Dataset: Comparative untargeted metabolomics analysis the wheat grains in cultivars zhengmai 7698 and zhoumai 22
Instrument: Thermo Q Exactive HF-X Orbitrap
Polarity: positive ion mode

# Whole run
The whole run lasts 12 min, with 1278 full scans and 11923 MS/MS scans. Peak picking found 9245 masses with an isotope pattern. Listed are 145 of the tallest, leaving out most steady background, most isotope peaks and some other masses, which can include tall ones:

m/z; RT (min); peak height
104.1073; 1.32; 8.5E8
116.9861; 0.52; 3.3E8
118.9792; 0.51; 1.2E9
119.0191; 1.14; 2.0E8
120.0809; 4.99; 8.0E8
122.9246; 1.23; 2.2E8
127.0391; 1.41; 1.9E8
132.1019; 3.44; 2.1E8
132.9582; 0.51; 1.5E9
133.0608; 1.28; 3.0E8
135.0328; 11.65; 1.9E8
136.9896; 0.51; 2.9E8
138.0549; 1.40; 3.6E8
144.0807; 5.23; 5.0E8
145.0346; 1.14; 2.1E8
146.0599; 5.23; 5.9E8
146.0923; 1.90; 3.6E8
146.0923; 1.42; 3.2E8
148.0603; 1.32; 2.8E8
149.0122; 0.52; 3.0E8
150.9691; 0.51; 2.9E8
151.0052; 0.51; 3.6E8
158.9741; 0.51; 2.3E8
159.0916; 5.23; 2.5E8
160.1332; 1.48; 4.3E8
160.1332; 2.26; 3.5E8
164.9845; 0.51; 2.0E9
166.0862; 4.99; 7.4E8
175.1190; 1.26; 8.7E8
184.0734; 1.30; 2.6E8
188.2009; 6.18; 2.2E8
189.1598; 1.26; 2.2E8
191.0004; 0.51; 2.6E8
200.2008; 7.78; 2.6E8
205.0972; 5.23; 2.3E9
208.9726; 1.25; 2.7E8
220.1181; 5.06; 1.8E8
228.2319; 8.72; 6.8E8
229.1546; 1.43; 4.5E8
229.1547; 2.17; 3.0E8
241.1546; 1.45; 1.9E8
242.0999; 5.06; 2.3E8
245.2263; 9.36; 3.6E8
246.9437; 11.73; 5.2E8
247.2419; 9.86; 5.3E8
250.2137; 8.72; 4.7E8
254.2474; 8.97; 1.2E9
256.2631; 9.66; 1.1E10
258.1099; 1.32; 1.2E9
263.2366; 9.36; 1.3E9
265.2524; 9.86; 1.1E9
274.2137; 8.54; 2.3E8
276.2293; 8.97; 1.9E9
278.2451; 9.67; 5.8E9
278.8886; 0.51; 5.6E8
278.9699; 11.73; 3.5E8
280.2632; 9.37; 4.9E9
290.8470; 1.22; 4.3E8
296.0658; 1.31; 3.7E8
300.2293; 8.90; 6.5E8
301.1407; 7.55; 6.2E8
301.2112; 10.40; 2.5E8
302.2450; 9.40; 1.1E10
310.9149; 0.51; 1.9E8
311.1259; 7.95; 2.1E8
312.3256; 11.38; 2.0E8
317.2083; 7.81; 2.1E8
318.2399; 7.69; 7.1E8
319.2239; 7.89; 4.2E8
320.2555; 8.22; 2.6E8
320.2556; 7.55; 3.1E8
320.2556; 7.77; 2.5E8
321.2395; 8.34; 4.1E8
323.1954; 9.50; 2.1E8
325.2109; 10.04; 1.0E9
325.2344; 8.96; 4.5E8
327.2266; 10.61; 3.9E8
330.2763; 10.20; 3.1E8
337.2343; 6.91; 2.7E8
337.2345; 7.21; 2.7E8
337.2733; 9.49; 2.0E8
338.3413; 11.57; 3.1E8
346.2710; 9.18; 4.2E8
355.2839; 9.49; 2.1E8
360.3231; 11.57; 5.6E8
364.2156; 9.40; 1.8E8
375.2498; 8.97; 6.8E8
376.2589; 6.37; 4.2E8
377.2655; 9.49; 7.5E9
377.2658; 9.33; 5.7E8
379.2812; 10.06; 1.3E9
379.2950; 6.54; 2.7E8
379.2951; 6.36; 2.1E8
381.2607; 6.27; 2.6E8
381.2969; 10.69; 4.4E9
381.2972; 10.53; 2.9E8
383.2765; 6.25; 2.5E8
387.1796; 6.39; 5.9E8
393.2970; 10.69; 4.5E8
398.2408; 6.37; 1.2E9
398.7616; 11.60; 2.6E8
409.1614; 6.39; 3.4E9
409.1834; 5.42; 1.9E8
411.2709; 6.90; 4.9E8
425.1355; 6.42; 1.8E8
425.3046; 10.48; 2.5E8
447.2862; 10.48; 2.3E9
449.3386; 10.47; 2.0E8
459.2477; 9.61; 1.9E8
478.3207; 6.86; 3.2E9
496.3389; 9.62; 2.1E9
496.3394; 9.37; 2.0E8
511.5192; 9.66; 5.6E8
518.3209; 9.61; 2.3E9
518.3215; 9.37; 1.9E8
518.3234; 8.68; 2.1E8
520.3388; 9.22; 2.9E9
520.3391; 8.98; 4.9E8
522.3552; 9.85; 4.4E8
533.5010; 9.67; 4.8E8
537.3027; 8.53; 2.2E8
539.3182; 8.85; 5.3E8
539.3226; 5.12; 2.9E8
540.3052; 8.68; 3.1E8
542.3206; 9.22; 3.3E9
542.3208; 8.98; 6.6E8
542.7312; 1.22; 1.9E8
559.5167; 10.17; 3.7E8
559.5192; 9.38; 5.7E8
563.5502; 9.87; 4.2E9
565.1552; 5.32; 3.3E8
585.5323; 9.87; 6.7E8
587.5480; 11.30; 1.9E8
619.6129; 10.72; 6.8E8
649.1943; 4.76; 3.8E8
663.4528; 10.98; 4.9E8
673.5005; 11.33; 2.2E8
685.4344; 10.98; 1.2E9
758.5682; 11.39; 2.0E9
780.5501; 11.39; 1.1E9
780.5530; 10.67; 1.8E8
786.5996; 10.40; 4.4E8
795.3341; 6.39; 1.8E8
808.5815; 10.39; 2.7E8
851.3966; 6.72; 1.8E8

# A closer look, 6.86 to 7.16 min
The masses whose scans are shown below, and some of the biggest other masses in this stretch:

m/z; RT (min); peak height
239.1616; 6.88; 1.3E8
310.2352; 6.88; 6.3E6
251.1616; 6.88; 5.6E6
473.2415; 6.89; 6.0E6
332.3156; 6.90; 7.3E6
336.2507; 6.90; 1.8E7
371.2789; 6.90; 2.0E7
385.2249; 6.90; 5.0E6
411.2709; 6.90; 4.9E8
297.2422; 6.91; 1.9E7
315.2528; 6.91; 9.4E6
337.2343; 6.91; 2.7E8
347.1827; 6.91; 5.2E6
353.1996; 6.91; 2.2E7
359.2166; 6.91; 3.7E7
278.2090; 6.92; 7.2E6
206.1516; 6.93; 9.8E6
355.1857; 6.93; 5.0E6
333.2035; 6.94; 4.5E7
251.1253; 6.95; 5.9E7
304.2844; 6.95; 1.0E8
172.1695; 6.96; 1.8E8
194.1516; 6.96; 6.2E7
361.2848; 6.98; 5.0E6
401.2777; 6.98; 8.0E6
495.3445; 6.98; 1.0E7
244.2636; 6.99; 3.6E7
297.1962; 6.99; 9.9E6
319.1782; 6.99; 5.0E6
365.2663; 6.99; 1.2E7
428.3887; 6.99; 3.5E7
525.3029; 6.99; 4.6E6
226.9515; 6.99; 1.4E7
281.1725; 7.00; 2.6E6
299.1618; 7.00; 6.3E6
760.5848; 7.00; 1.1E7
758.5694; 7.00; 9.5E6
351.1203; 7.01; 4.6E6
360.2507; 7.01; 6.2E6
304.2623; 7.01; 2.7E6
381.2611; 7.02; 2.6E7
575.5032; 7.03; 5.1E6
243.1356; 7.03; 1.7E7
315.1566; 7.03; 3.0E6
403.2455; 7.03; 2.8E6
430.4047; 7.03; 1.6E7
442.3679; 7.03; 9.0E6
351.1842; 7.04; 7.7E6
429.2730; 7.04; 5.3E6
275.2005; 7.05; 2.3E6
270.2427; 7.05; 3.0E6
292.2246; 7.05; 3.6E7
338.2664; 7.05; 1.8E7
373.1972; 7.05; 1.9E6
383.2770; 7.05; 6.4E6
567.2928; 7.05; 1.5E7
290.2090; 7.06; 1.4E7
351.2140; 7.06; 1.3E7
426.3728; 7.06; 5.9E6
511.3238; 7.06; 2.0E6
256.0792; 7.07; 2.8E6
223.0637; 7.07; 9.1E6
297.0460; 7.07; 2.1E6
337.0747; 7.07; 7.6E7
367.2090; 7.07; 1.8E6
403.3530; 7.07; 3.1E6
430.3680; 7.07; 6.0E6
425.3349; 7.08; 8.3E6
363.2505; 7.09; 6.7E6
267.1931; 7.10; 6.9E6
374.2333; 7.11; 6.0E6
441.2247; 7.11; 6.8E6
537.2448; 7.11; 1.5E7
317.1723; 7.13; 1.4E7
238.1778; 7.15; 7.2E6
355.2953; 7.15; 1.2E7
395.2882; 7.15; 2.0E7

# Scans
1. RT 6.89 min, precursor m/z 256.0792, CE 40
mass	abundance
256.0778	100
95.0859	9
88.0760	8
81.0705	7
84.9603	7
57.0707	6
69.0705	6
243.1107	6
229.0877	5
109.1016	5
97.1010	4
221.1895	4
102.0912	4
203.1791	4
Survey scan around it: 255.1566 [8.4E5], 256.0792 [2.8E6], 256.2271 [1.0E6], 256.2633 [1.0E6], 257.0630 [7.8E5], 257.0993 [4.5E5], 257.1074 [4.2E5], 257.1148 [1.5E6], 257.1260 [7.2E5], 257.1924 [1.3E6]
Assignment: Small ions: 88.0760 C4H10NO+, 69.0705 C5H9+, 57.0707 C4H9+. Candidate ion formulas, none certain: C15H14NOS+ 0.43; C9H15NNaO6+ 0.13.

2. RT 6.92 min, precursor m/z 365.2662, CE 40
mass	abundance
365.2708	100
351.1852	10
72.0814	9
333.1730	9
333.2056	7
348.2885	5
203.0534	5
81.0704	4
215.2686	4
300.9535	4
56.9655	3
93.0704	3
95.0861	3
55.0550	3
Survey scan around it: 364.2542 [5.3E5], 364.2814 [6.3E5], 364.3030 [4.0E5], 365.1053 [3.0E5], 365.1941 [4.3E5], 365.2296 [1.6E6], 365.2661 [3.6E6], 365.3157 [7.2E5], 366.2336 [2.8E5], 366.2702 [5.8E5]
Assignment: Small ions: 95.0861 C7H11+, 93.0704 C7H9+, 81.0704 C6H9+, 72.0814 C4H10N+, 55.0550 C4H7+.

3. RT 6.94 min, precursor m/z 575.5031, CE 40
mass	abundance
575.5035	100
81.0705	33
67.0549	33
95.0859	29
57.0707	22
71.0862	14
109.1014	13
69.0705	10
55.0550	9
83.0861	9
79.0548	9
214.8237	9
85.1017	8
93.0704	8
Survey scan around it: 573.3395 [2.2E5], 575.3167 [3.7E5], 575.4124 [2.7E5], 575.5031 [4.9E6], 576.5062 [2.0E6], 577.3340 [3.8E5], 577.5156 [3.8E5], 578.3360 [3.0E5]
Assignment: C37H67O4+; most likely C37H68O5 as [M+H-H2O]+. No structure assigned. Confidence 0.93.
Peak assignments:
55.0550 C4H7+
57.0707 C4H9+
67.0549 C5H7+
69.0705 C5H9+
71.0862 C5H11+
79.0548 C6H7+
81.0705 C6H9+
83.0861 C6H11+
85.1017 C6H13+
93.0704 C7H9+
95.0859 C7H11+
109.1014 C8H13+
575.5035 C37H67O4+ (precursor)

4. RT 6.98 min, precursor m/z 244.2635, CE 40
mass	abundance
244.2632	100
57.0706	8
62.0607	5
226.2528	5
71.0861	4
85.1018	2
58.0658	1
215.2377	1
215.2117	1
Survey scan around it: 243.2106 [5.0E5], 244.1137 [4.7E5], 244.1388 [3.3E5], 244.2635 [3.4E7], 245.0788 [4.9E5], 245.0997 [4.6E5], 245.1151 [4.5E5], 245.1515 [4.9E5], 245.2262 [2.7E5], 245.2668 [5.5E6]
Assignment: C15H34NO+; most likely C15H33NO as [M+H]+. No structure assigned. Confidence 0.96.
Candidates for C15H33NO [M+H]+, with the chance of each:
0.15 2-(tridecan-2-ylamino)ethanol, CCCCCCCCCCCC(C)NCCO
0.85 none of these
Peak assignments:
57.0706 C4H9+
58.0658 C3H8N+
62.0607 C2H8NO+
71.0861 C5H11+
85.1018 C6H13+
215.2377 C14H31O+ (CH3N lost)
226.2528 C15H32N+ (H2O lost)
244.2632 C15H34NO+ (precursor)

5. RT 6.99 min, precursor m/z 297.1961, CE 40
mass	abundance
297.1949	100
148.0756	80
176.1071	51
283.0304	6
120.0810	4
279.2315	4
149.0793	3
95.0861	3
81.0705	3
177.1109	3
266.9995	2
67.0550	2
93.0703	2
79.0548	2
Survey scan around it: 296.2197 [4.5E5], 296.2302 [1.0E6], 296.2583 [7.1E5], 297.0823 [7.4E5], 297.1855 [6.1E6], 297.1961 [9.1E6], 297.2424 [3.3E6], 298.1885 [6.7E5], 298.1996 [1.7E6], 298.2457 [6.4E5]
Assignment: Candidate ion formulas, none certain: C19H25N2O+ 0.75. The first would be C19H24N2O as [M+H]+. Assuming C19H25N2O+: fragments: 176.1071 C11H14NO+, 148.0756 C9H10NO+, 120.0810 C8H10N+, 95.0861 C7H11+. The spectrum may be mixed.

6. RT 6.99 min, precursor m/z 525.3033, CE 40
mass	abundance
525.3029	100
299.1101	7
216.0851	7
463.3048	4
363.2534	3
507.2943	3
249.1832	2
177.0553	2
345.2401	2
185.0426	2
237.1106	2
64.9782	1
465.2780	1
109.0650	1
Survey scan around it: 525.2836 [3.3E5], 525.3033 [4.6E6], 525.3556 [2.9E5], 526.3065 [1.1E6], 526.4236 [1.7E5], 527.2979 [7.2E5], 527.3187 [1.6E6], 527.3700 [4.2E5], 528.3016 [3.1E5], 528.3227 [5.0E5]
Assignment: C26H46NaO9+; most likely C26H46O9 as [M+Na]+. No structure assigned. Confidence 0.94.
Peak assignments:
109.0650 C7H9O+
177.0553 C10H9O3+
185.0426 C6H10NaO5+
237.1106 C11H18NaO4+
249.1832 C14H26NaO2+
299.1101 C12H20NaO7+
345.2401 C20H34NaO3+
363.2534 C22H35O4+
463.3048 C25H44NaO6+ (CH2O3 lost)
507.2943 C26H44NaO8+ (H2O lost)
525.3029 C26H46NaO9+ (precursor)

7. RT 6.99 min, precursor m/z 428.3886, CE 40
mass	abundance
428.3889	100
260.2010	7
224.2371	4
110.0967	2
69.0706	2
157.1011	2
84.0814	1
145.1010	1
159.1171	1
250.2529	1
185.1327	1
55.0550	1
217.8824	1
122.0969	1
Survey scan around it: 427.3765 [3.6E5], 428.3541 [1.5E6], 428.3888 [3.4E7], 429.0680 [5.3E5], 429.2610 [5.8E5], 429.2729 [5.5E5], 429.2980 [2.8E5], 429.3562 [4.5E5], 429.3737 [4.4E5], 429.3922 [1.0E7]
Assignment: The ion is C29H50NO+. Confidence 0.91.
Peak assignments:
55.0550 C4H7+
69.0706 C5H9+
84.0814 C5H10N+
110.0967 C7H12N+
122.0969 C8H12N+
145.1010 C11H13+
157.1011 C12H13+
159.1171 C12H15+
185.1327 C14H17+
224.2371 C15H30N+
250.2529 C17H32N+
260.2010 C17H26NO+
428.3889 C29H50NO+ (precursor)

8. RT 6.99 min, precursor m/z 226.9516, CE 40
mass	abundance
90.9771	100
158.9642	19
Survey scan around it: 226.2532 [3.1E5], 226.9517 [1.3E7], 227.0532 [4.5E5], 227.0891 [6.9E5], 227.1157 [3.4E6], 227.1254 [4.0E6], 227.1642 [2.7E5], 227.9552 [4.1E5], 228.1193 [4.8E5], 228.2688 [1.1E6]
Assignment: Reads as salt cluster ion. A better scan would help confirm this. Confidence 0.95.

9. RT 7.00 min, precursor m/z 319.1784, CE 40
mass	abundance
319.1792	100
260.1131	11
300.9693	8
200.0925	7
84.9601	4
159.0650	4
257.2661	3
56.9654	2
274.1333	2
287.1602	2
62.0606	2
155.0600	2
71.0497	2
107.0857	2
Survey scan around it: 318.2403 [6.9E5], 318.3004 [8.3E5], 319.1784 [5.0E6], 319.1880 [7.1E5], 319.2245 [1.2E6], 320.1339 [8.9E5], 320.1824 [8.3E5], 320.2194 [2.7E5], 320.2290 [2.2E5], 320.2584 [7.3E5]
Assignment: The ion is C19H24N2NaO+. This ion alone may not settle the call.

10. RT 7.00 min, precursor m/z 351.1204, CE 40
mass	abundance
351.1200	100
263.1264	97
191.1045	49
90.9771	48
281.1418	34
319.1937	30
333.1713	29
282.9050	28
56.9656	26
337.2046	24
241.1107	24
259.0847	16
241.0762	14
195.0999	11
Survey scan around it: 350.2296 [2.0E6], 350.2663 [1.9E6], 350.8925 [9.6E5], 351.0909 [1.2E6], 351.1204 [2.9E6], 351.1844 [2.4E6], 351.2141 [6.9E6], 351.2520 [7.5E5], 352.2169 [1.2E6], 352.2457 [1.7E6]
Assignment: No annotation. The spectrum may be mixed.

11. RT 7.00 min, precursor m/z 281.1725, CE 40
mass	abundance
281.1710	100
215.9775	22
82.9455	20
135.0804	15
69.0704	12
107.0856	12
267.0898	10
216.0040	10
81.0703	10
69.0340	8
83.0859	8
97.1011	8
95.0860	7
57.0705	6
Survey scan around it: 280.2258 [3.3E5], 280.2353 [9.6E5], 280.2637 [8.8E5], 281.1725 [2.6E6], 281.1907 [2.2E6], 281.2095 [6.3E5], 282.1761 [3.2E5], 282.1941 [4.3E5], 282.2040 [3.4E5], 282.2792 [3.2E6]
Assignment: Small ions: 97.1011 C7H13+, 95.0860 C7H11+, 83.0859 C6H11+, 81.0703 C6H9+, 69.0704 C5H9+, 69.0340 C4H5O+, 57.0705 C4H9+. The spectrum may be mixed.

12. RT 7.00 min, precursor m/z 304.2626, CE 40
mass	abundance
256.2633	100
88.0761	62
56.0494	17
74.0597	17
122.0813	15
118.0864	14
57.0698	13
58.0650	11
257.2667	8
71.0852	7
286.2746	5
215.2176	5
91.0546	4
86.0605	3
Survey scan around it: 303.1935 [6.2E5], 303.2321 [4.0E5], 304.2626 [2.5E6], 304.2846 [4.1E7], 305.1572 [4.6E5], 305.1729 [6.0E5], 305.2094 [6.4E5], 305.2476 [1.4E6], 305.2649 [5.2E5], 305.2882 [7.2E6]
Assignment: Ion formula probably C20H34NO+. The call may need more than this one scan. The spectrum may be mixed.

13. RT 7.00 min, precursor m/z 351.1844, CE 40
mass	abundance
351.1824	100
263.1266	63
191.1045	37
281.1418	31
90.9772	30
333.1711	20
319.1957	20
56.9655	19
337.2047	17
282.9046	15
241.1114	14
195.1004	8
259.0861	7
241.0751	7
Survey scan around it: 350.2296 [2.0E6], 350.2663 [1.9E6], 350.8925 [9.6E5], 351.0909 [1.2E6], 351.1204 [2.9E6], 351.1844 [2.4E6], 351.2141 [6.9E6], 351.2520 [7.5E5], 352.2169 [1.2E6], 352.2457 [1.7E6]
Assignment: No annotation. The spectrum may be mixed.

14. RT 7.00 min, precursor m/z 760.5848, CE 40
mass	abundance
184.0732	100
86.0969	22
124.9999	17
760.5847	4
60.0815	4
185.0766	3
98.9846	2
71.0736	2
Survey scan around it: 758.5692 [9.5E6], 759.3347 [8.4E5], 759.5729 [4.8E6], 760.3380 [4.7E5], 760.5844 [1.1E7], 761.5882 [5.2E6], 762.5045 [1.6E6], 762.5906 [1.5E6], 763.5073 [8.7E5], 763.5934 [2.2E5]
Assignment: Lipid: PC 34:1 (C42H82NO8P, [M+H]+).
Peak assignments:
86.0969 C5H12N+
124.9999 C2H6O4P+
184.0732 C5H15NO4P+
760.5847 C42H83NO8P+ (precursor)

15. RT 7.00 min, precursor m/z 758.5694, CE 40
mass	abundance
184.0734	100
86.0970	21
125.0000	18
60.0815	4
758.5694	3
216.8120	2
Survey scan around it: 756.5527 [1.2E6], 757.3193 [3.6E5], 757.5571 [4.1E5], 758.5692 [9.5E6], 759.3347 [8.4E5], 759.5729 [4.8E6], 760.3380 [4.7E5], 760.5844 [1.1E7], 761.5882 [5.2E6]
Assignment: Level 3: PC 34:2 | C42H80NO8P | [M+H]+.
Peak assignments:
86.0970 C5H12N+
125.0000 C2H6O4P+
184.0734 C5H15NO4P+
758.5694 C42H81NO8P+ (precursor)

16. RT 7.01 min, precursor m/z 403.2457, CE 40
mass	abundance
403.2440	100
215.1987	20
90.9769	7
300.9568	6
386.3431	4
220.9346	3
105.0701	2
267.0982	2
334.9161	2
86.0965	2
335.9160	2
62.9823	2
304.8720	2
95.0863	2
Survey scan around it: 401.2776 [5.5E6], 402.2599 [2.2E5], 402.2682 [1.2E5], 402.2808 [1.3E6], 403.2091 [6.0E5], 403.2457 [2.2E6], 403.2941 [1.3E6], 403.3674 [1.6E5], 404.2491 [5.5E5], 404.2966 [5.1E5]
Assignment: Small ions: 105.0701 C8H9+, 95.0863 C7H11+, 86.0965 C5H12N+.

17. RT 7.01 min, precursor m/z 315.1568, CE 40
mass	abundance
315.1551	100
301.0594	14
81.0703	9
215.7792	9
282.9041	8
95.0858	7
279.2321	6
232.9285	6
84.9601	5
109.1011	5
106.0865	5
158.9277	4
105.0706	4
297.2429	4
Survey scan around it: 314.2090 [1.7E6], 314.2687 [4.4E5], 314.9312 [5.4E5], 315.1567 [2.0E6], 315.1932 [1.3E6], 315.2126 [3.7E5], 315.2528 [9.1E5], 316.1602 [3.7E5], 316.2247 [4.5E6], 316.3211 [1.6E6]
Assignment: Small ions: 109.1011 C8H13+, 106.0865 C4H12NO2+, 105.0706 C8H9+, 95.0858 C7H11+, 81.0703 C6H9+. The spectrum may be mixed.

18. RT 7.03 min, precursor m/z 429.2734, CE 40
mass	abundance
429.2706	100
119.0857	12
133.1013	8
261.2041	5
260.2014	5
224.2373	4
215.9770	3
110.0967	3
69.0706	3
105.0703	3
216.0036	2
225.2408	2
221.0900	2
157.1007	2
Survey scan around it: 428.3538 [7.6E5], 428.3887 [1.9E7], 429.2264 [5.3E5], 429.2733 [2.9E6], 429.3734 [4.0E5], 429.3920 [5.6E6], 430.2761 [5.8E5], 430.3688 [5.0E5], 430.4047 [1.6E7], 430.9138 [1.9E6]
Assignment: Small ions: 133.1013 C10H13+, 119.0857 C9H11+, 110.0967 C7H12N+, 105.0703 C8H9+, 69.0706 C5H9+. The spectrum may be mixed.

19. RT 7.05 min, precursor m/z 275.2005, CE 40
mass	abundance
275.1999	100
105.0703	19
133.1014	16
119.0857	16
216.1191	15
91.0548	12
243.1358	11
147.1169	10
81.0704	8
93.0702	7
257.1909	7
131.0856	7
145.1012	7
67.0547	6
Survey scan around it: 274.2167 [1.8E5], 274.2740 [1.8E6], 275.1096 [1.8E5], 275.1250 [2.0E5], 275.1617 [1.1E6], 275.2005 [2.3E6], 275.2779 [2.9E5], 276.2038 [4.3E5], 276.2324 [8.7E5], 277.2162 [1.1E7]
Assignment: The ion is C18H27O2+. Confidence 1.00. Class: Fatty Acyls.
Peak assignments:
67.0547 C5H7+
81.0704 C6H9+
91.0548 C7H7+
93.0702 C7H9+
105.0703 C8H9+
119.0857 C9H11+
131.0856 C10H11+
133.1014 C10H13+
145.1012 C11H13+
147.1169 C11H15+
257.1909 C18H25O+ (H2O lost)
275.1999 C18H27O2+ (precursor)

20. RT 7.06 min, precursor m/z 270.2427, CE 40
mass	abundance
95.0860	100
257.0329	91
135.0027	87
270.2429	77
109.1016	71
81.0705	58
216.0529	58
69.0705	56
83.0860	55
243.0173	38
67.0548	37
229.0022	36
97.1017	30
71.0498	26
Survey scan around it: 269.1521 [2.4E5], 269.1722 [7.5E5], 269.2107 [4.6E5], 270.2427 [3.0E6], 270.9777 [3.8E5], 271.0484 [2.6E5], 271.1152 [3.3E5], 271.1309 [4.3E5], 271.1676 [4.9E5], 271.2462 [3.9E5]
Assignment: The ion is C16H32NO2+. Confidence 0.98.
Peak assignments:
67.0548 C5H7+
69.0705 C5H9+
71.0498 C4H7O+
81.0705 C6H9+
83.0860 C6H11+
95.0860 C7H11+
97.1017 C7H13+
109.1016 C8H13+
270.2429 C16H32NO2+ (precursor)

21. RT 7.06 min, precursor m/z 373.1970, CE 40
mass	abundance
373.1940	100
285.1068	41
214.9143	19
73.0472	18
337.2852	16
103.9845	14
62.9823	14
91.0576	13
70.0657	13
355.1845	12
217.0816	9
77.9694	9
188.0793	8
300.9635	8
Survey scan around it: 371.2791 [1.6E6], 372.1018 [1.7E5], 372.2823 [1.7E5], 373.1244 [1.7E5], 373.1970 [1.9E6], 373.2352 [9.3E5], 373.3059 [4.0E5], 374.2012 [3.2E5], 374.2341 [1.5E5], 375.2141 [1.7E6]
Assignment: Small ions: 70.0657 C4H8N+.

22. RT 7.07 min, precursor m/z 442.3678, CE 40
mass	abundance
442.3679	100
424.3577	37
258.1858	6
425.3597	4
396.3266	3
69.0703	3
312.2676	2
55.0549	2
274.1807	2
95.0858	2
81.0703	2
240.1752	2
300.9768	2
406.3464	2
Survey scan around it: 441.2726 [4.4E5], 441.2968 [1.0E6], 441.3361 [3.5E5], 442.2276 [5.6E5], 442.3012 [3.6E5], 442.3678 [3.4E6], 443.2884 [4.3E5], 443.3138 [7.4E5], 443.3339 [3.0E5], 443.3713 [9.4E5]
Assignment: The ion is C29H48NO2+. Confidence 0.97.
Peak assignments:
55.0549 C4H7+
69.0703 C5H9+
81.0703 C6H9+
95.0858 C7H11+
240.1752 C17H22N+
258.1858 C17H24NO+
274.1807 C17H24NO2+
396.3266 C27H42NO+ (C2H6O lost)
406.3464 C29H44N+ (2 H2O lost)
424.3577 C29H46NO+ (H2O lost)
442.3679 C29H48NO2+ (precursor)

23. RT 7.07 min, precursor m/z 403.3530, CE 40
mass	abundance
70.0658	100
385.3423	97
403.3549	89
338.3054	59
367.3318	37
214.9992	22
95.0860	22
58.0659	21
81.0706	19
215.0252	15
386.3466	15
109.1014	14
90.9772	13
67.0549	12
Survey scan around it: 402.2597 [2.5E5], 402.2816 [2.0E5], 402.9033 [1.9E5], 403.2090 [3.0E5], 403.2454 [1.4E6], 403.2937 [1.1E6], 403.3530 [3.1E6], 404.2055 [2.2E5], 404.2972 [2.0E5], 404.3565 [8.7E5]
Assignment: C22H47N2O4+ fits the precursor's mass; [M+H]+ of C22H46N2O4. Structure not assigned.
Peak assignments:
58.0659 C3H8N+
67.0549 C5H7+
70.0658 C4H8N+
81.0706 C6H9+
95.0860 C7H11+
109.1014 C8H13+
338.3054 C21H40NO2+
367.3318 C22H43N2O2+ (2 H2O lost)
385.3423 C22H45N2O3+ (H2O lost)
403.3549 C22H47N2O4+ (precursor)

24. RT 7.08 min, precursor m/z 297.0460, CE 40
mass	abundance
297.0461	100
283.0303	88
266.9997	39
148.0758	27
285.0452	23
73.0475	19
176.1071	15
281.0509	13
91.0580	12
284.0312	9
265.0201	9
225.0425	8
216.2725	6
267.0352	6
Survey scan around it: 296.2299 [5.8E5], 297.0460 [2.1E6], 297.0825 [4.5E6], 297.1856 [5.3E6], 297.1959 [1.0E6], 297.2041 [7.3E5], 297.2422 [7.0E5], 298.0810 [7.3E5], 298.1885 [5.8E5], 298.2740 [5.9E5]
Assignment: Candidate ion formulas, none certain: C12H14N2O3PS+ 0.53; C13H14ClN2O2S+ 0.28. The first would be C12H13N2O3PS as [M+H]+. Assuming C12H14N2O3PS+: assigned product ions: 283.0303 C11H12N2O3PS+, 266.9997 C10H8N2O3PS+, 225.0425 C9H10N2O3P+. The spectrum may be mixed.

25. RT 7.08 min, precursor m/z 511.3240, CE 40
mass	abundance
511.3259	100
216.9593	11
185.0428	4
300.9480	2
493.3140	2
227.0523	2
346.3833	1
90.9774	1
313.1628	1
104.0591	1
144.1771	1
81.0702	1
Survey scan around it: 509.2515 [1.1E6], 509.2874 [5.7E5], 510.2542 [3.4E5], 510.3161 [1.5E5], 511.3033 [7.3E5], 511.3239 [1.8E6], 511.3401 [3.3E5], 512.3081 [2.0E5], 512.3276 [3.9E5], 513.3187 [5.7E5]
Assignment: Losses from the precursor: H2O to 493.3140. Small ions: 81.0702 C6H9+.

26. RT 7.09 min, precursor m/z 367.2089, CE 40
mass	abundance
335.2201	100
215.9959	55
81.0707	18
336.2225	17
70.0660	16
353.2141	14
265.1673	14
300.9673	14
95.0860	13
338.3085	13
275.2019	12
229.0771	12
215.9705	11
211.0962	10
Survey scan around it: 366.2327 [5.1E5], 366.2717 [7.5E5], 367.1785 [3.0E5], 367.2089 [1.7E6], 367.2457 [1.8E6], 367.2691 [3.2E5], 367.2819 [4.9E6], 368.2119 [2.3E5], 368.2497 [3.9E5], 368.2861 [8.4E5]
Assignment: Small ions: 95.0860 C7H11+, 81.0707 C6H9+, 70.0660 C4H8N+. The spectrum may be mixed.

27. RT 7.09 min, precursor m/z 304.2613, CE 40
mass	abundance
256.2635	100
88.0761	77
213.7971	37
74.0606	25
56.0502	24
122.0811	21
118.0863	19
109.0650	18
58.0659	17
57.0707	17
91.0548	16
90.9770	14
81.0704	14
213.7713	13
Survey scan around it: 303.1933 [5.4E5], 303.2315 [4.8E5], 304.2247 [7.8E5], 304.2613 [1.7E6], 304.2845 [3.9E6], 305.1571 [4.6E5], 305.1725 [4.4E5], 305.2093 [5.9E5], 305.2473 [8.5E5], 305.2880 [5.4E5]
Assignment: The ion is C18H35NNaO+. Confidence 0.98. Class: Fatty Acyls. This ion alone may not settle the call.
Peak assignments:
56.0502 C3H6N+
57.0707 C4H9+
58.0659 C3H8N+
74.0606 C3H8NO+
81.0704 C6H9+
88.0761 C4H10NO+
91.0548 C7H7+
109.0650 C7H9O+
256.2635 C16H34NO+ (C2HNa lost)

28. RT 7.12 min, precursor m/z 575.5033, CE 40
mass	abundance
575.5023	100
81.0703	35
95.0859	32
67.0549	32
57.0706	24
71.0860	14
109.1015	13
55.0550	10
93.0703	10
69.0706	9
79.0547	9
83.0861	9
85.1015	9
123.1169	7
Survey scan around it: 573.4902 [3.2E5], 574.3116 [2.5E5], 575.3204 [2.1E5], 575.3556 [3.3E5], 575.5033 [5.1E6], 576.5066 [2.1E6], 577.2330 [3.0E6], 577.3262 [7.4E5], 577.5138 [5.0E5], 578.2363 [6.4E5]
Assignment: C37H67O4+; most likely C37H68O5 as [M+H-H2O]+. No structure assigned. Confidence 0.94. Class: Glycerolipids.
Peak assignments:
55.0550 C4H7+
57.0706 C4H9+
67.0549 C5H7+
69.0706 C5H9+
71.0860 C5H11+
79.0547 C6H7+
81.0703 C6H9+
83.0861 C6H11+
85.1015 C6H13+
93.0703 C7H9+
95.0859 C7H11+
109.1015 C8H13+
123.1169 C9H15+
575.5023 C37H67O4+ (precursor)

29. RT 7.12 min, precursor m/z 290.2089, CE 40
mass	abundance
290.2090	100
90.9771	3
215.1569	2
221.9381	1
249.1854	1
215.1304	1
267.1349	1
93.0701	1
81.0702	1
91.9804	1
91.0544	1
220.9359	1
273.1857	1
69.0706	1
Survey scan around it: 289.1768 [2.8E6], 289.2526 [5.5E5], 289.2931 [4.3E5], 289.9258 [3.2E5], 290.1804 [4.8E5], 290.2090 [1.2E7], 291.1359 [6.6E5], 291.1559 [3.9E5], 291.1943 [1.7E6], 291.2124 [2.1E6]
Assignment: Small ions: 93.0701 C7H9+, 81.0702 C6H9+, 69.0706 C5H9+.

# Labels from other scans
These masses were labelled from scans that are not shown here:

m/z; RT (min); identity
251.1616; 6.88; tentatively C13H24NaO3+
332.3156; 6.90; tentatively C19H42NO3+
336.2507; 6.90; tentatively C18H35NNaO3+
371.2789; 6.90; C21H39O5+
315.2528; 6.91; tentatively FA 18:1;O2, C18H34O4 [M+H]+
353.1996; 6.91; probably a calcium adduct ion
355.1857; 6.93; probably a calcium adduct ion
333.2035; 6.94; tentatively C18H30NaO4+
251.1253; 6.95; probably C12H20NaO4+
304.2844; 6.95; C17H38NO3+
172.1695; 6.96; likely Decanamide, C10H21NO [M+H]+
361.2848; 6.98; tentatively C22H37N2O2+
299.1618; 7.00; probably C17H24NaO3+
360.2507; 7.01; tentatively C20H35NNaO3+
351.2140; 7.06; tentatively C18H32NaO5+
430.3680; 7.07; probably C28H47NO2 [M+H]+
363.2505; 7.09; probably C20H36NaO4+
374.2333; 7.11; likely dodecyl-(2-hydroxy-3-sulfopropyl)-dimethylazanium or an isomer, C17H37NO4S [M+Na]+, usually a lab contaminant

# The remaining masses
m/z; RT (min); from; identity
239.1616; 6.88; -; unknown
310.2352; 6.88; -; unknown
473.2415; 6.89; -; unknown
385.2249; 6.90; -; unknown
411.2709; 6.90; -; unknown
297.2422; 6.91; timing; probably [M+H-H2O]+ of the molecule that gives 315.2528 (tentatively FA 18:1;O2)
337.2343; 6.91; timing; probably [M+Na]+ of the molecule that gives 315.2528 (tentatively FA 18:1;O2)
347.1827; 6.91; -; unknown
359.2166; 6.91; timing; probably [M+2Na-H]+ of the molecule that gives 315.2528 (tentatively FA 18:1;O2)
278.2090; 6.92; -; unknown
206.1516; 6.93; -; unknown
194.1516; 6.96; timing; probably [M+Na]+ of the molecule that gives 172.1695 (likely Decanamide)
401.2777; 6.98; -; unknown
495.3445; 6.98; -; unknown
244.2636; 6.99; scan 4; probably C15H33NO [M+H]+
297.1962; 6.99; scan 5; unknown
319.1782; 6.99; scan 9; probably C19H24N2NaO+
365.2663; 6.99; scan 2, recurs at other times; unknown (perhaps background, or a peak's tail)
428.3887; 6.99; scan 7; C29H50NO+
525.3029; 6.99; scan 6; probably C26H46O9 [M+Na]+
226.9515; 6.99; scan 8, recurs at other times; probably a salt cluster ion (perhaps background, or a peak's tail)
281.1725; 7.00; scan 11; unknown
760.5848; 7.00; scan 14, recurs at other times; PC 34:1, C42H82NO8P [M+H]+ (perhaps background, or a peak's tail)
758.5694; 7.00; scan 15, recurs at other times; PC 34:2, C42H80NO8P [M+H]+ (perhaps background, or a peak's tail)
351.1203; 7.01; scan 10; unknown
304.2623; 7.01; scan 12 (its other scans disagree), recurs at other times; tentatively C20H34NO+ (the spectrum may be mixed) (perhaps background, or a peak's tail)
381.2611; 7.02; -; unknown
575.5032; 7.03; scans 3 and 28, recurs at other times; probably C37H68O5 [M+H-H2O]+ (perhaps background, or a peak's tail)
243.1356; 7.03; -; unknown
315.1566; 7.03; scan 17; unknown
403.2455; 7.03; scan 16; unknown
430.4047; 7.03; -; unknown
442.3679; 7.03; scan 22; C29H48NO2+
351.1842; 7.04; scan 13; unknown
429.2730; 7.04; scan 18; unknown
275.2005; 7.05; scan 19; C18H27O2+
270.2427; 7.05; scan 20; C16H32NO2+
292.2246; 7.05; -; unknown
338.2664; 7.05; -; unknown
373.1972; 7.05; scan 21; unknown
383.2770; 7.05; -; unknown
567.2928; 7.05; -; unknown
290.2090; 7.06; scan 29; unknown
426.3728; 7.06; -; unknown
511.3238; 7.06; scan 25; unknown
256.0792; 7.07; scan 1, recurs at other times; unknown (perhaps background, or a peak's tail)
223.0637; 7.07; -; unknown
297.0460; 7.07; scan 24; unknown
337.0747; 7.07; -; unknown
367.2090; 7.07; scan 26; unknown
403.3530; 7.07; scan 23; probably C22H46N2O4 [M+H]+
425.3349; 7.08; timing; probably [M+Na]+ of the molecule that gives 403.3530 (C22H46N2O4)
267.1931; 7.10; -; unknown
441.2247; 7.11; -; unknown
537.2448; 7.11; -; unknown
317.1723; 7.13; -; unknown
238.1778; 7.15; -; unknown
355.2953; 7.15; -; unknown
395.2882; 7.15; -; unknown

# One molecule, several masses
- At 6.91 min, 4 masses probably come from one molecule, tentatively FA 18:1;O2 (C18H34O4): 315.2528 [M+H]+, 337.2343 [M+Na]+, 297.2422 [M+H-H2O]+ and 359.2166 [M+2Na-H]+.
- At 6.96 min, 2 masses probably come from one molecule, likely Decanamide (C10H21NO): 172.1695 [M+H]+ and 194.1516 [M+Na]+.
- At 7.07 min, 2 masses probably come from one molecule, C22H46N2O4: 403.3530 [M+H]+ and 425.3349 [M+Na]+.